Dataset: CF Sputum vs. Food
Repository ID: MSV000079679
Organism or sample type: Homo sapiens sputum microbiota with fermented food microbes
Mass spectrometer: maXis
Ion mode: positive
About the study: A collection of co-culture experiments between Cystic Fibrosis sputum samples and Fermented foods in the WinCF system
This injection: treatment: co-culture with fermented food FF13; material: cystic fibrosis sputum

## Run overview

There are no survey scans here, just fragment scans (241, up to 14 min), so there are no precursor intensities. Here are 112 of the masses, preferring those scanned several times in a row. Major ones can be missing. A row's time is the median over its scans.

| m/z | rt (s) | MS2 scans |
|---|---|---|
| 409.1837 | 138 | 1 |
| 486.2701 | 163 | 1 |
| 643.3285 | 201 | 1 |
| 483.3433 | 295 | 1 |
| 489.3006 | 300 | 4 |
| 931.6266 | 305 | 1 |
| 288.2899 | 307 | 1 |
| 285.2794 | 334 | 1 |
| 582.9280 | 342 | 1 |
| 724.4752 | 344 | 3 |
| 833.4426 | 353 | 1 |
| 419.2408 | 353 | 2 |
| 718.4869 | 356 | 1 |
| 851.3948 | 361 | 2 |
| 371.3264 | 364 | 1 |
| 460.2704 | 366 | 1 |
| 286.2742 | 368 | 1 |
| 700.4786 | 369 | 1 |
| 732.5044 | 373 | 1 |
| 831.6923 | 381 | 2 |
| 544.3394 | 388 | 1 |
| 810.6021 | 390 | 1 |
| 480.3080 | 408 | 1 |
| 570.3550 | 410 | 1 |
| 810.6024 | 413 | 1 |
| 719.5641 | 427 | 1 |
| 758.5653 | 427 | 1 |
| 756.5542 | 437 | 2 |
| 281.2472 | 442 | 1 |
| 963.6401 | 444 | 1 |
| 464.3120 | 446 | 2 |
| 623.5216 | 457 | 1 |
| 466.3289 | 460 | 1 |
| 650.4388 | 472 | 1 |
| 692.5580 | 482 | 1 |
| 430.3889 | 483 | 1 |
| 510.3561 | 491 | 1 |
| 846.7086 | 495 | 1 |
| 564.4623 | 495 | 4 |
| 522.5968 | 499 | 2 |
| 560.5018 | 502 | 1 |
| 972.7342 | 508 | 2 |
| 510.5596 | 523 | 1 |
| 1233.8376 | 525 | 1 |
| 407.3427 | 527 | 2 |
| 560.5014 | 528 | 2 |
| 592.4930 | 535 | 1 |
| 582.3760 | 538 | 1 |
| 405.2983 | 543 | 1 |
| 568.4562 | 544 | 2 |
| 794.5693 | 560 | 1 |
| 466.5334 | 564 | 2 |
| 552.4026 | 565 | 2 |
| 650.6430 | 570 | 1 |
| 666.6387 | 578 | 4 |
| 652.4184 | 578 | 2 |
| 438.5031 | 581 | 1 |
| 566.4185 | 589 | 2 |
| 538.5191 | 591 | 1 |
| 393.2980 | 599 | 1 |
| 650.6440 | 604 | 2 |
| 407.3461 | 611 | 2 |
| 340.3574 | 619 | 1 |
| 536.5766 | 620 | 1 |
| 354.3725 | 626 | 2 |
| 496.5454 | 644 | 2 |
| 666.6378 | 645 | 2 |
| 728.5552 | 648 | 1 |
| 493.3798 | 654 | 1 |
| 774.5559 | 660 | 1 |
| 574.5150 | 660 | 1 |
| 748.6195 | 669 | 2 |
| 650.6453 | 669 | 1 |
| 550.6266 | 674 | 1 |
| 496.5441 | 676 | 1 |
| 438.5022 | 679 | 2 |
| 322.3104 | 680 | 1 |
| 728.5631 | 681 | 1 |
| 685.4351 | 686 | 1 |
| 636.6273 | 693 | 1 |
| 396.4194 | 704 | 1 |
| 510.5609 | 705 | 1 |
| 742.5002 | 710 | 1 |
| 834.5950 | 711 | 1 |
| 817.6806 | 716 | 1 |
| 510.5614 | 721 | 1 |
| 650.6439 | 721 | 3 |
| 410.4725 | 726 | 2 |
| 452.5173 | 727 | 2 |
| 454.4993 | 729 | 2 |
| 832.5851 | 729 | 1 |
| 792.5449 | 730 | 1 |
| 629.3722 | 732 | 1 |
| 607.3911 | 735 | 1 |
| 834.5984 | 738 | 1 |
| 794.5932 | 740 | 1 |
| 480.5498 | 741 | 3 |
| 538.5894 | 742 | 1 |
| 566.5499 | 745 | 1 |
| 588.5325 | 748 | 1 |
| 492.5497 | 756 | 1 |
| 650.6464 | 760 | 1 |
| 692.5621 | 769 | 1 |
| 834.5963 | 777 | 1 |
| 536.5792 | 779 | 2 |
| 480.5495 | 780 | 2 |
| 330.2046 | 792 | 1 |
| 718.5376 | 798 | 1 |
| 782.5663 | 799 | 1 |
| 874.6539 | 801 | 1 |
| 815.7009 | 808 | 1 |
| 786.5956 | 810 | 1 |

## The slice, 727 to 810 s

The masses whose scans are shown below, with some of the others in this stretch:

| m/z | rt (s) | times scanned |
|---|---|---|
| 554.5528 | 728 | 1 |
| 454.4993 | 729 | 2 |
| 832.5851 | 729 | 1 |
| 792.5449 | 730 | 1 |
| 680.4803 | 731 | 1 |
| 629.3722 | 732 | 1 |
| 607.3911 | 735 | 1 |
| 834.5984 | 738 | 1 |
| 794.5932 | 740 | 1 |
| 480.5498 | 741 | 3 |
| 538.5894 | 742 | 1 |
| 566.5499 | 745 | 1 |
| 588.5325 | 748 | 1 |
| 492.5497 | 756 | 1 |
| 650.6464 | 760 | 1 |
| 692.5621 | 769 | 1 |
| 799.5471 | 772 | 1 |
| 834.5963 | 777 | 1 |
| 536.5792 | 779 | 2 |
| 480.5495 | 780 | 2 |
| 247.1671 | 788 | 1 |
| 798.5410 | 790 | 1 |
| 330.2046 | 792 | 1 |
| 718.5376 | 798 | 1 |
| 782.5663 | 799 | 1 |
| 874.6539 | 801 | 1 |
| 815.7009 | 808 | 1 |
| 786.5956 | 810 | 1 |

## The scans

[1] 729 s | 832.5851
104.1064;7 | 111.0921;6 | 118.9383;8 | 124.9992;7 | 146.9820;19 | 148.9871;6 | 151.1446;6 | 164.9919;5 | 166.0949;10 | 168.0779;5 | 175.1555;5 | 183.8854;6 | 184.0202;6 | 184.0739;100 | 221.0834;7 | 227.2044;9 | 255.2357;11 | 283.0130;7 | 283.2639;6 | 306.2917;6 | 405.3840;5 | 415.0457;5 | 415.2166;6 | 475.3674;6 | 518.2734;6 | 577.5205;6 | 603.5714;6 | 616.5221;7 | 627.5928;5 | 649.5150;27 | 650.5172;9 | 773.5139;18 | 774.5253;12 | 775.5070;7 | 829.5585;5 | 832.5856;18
Assigned product ions: 773.5139 C45H74O8P+, 603.5714 C40H75O3+, 577.5205 C37H69O4+, 283.2639 C18H35O2+, 124.9992 C2H6O4P+, 104.1064 C5H14NO+. [M+H]+ of PC 40:7, C48H82NO8P.

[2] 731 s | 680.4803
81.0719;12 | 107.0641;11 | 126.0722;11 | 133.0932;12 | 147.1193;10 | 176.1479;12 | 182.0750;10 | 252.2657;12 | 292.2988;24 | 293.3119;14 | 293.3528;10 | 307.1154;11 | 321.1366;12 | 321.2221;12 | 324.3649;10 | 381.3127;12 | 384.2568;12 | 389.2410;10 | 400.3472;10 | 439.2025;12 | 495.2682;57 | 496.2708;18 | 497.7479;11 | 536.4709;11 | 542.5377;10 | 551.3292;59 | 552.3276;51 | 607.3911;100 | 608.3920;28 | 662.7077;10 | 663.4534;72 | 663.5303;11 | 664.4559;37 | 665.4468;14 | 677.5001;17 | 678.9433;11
Assigned ions: 663.4534 C42H64O4P+, 607.3911 C38H56O4P+. Likely Tris(2,4-di-tert-butylphenyl)phosphate, CC(C)(C)c1ccc(OP(=O)(Oc2ccc(C(C)(C)C)cc2C(C)(C)C)Oc2ccc(C(C)(C)C)cc2C(C)(C)C)c(C(C)(C)C)c1 (C42H63O4P, [M+NH4]+).

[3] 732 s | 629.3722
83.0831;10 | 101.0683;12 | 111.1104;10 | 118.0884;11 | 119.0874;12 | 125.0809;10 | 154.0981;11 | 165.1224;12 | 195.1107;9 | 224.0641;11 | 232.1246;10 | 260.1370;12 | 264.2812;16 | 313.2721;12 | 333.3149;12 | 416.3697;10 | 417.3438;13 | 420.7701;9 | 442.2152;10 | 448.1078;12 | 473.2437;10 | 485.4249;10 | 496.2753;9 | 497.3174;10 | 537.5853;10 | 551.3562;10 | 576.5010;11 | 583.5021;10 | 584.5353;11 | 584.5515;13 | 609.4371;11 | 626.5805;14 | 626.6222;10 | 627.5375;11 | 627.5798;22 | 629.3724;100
Tentative composition C38H55NaO4P+. Another ion of the same compound would help confirm this.

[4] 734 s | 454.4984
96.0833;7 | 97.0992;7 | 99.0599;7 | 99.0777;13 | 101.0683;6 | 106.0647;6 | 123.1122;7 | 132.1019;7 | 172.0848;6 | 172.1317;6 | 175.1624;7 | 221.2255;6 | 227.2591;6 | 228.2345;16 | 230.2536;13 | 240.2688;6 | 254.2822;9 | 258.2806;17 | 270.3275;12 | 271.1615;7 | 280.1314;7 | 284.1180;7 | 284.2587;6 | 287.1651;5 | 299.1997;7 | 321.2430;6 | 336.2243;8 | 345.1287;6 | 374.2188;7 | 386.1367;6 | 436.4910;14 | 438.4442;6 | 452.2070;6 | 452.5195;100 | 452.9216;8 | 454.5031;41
Fragment formulas: 258.2806 C16H36NO+, 240.2688 C16H34N+. Tentative composition C30H64NO+.

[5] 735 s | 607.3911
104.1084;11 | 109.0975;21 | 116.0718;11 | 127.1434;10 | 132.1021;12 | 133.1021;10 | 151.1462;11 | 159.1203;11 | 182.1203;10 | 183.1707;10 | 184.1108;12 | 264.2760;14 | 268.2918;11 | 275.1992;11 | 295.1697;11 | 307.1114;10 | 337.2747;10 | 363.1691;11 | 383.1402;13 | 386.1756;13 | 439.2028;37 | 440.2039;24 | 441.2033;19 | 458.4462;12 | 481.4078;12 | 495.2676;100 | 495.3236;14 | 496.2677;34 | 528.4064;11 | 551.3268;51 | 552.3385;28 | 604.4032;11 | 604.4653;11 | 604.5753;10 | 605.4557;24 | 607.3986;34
Tentative composition C38H56O4P+.

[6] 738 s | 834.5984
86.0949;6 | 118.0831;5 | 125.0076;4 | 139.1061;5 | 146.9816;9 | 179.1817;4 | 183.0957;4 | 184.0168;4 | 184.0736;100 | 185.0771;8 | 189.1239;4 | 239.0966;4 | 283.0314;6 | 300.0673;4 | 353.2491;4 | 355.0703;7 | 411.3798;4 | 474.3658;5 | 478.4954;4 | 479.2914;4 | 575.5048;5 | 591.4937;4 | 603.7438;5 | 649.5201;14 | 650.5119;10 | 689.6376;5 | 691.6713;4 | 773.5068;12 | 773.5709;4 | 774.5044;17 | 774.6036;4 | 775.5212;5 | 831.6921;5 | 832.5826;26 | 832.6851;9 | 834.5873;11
Fragment formulas: 650.5119 C35H73NO7P+, 575.5048 C37H67O4+. Probably PC 40:6, C48H84NO8P, as [M+H]+.

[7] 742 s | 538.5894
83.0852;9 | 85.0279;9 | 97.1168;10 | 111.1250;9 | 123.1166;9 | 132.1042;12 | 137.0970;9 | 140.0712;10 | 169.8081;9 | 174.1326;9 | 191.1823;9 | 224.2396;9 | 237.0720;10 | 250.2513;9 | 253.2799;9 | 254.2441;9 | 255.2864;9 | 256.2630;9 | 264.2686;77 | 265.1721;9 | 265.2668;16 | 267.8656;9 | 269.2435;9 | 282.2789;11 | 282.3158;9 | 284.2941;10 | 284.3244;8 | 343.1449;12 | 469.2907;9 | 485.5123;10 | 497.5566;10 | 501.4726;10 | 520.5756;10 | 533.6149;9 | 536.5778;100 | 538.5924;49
Candidate ion formulas, none certain: C36H76NO+ 0.56. If right, neutral C36H75NO, [M+H]+. By mass alone: 137.0970 C9H13O+, 123.1166 C9H15+, 83.0852 C6H11+.

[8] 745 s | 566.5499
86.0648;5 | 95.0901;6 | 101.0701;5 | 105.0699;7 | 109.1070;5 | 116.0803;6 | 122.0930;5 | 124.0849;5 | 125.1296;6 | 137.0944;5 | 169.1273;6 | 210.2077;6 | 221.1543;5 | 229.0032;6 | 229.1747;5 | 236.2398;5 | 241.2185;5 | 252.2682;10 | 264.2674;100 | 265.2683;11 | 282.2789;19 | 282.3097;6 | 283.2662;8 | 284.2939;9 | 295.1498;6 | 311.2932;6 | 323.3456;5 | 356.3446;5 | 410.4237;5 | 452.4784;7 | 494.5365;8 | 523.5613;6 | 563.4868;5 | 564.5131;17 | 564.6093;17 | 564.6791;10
Assigned product ions: 282.2789 C18H36NO+, 252.2682 C17H34N+. Cer 18:1;O2/18:0, C36H71NO3, [M+H]+; ceramide by its class-specific fragments.

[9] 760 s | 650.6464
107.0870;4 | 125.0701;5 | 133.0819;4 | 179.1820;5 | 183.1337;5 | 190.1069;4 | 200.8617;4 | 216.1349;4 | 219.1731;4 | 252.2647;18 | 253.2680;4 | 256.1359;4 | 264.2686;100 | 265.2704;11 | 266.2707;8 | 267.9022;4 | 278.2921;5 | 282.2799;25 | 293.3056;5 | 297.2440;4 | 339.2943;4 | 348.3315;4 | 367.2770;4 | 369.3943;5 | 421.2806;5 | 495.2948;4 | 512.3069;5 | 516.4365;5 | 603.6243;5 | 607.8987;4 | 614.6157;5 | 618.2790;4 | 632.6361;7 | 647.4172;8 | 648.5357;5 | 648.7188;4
Assigned ions: 632.6361 C42H82NO2+, 282.2799 C18H36NO+, 264.2686 C18H34N+. Lipid: Cer 18:1;O2/24:0 (C42H83NO3, [M+H]+). Double-bond positions are not determined.

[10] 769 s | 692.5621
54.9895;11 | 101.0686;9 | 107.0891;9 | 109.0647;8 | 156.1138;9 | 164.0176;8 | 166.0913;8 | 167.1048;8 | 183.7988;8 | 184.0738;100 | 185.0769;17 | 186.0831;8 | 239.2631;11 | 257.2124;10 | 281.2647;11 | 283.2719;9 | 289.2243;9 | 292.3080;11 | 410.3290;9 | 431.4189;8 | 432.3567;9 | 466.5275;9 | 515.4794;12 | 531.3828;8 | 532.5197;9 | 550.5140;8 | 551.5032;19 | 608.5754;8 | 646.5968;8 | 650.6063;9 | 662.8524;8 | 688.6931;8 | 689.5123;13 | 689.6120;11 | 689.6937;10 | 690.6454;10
Formula only (level 4): ion C38H79NO7P+; adduct uncertain.

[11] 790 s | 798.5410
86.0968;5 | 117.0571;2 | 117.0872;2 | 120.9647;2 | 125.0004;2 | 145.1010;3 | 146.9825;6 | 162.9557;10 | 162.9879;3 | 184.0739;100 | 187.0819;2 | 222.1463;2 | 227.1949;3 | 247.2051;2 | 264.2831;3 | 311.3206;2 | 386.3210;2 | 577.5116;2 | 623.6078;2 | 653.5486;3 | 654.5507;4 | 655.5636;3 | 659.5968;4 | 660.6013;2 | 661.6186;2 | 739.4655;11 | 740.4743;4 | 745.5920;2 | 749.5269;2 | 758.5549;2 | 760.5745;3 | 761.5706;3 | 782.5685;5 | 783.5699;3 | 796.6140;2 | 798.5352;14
Tentative composition C45H78NNaO7P+. The call may need more than this one scan.

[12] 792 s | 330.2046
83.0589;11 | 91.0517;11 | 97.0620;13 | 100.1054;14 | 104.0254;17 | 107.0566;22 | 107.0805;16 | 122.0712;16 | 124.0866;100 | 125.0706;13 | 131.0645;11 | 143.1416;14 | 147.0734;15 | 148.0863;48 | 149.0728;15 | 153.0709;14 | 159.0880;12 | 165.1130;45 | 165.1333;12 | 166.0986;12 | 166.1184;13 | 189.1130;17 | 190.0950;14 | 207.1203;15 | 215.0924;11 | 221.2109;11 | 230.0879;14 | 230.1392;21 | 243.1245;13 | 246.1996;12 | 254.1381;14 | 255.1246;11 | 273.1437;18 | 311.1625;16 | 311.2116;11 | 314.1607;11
By mass alone: 124.0866 C6H10N3+, 122.0712 C6H8N3+.

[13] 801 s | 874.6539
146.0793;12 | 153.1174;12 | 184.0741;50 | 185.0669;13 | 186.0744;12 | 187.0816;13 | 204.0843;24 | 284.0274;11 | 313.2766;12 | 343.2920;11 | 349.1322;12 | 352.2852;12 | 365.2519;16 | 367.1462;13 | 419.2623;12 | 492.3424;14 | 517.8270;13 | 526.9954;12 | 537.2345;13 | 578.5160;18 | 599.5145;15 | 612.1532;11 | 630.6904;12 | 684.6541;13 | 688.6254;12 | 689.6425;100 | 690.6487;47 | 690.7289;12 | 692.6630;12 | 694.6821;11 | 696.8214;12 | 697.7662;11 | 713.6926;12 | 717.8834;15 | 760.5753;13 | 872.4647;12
Level 3: PS 42:1 | C48H92NO10P | [M+H]+. Sum composition; the individual chains are not resolved.

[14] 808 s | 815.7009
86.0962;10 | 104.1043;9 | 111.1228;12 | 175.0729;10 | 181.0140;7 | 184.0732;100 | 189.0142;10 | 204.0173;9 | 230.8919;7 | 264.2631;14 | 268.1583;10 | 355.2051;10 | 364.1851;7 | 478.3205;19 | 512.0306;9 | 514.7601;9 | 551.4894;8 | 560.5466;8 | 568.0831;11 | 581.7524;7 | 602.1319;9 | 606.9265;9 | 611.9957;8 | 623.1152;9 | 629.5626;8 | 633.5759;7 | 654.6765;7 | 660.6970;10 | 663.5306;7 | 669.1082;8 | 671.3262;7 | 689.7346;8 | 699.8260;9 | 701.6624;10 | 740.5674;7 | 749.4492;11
Assigned product ions: 629.5626 C38H78O4P+, 551.4894 C30H68N2O4P+, 86.0962 C5H12N+. Level 3: SM 42:1;O2 | C47H95N2O6P | [M+H]+. Only the total of carbons and double bonds is known.

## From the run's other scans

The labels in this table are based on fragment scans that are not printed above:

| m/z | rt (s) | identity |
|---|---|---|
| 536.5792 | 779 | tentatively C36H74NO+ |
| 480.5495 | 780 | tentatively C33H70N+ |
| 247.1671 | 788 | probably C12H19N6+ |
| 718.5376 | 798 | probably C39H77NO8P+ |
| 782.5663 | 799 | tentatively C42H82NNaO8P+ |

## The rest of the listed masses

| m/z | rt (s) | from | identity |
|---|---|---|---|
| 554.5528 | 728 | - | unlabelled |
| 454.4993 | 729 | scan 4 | tentatively C30H64NO+ |
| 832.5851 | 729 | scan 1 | PC 40:7, C48H82NO8P [M+H]+ |
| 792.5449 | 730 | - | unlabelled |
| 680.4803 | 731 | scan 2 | likely Tris(2,4-di-tert-butylphenyl)phosphate, C42H63O4P [M+NH4]+, usually a lab contaminant |
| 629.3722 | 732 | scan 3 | tentatively C38H55NaO4P+ |
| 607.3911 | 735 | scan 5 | tentatively C38H56O4P+ |
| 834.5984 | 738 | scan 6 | likely PC 40:6, C48H84NO8P [M+H]+ |
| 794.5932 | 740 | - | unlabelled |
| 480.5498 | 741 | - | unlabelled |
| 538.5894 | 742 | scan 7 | unlabelled |
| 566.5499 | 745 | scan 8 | Cer 18:1;O2/18:0, C36H71NO3 [M+H]+ |
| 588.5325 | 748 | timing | probably [M+Na]+ of the molecule that gives 566.5499 (Cer 18:1;O2/18:0) |
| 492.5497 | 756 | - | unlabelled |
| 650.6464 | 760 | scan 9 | Cer 18:1;O2/24:0, C42H83NO3 [M+H]+ |
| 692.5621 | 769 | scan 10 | C38H79NO7P+ |
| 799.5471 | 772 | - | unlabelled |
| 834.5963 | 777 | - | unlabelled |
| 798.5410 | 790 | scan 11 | tentatively C45H78NNaO7P+ |
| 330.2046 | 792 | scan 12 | unlabelled |
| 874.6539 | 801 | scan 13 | PS 42:1, C48H92NO10P [M+H]+ |
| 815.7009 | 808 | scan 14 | SM 42:1;O2, C47H95N2O6P [M+H]+ |
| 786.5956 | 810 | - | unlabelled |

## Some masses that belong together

- At 745 s, 2 masses probably come from one molecule, Cer 18:1;O2/18:0 (C36H71NO3): 566.5499 [M+H]+ and 588.5325 [M+Na]+.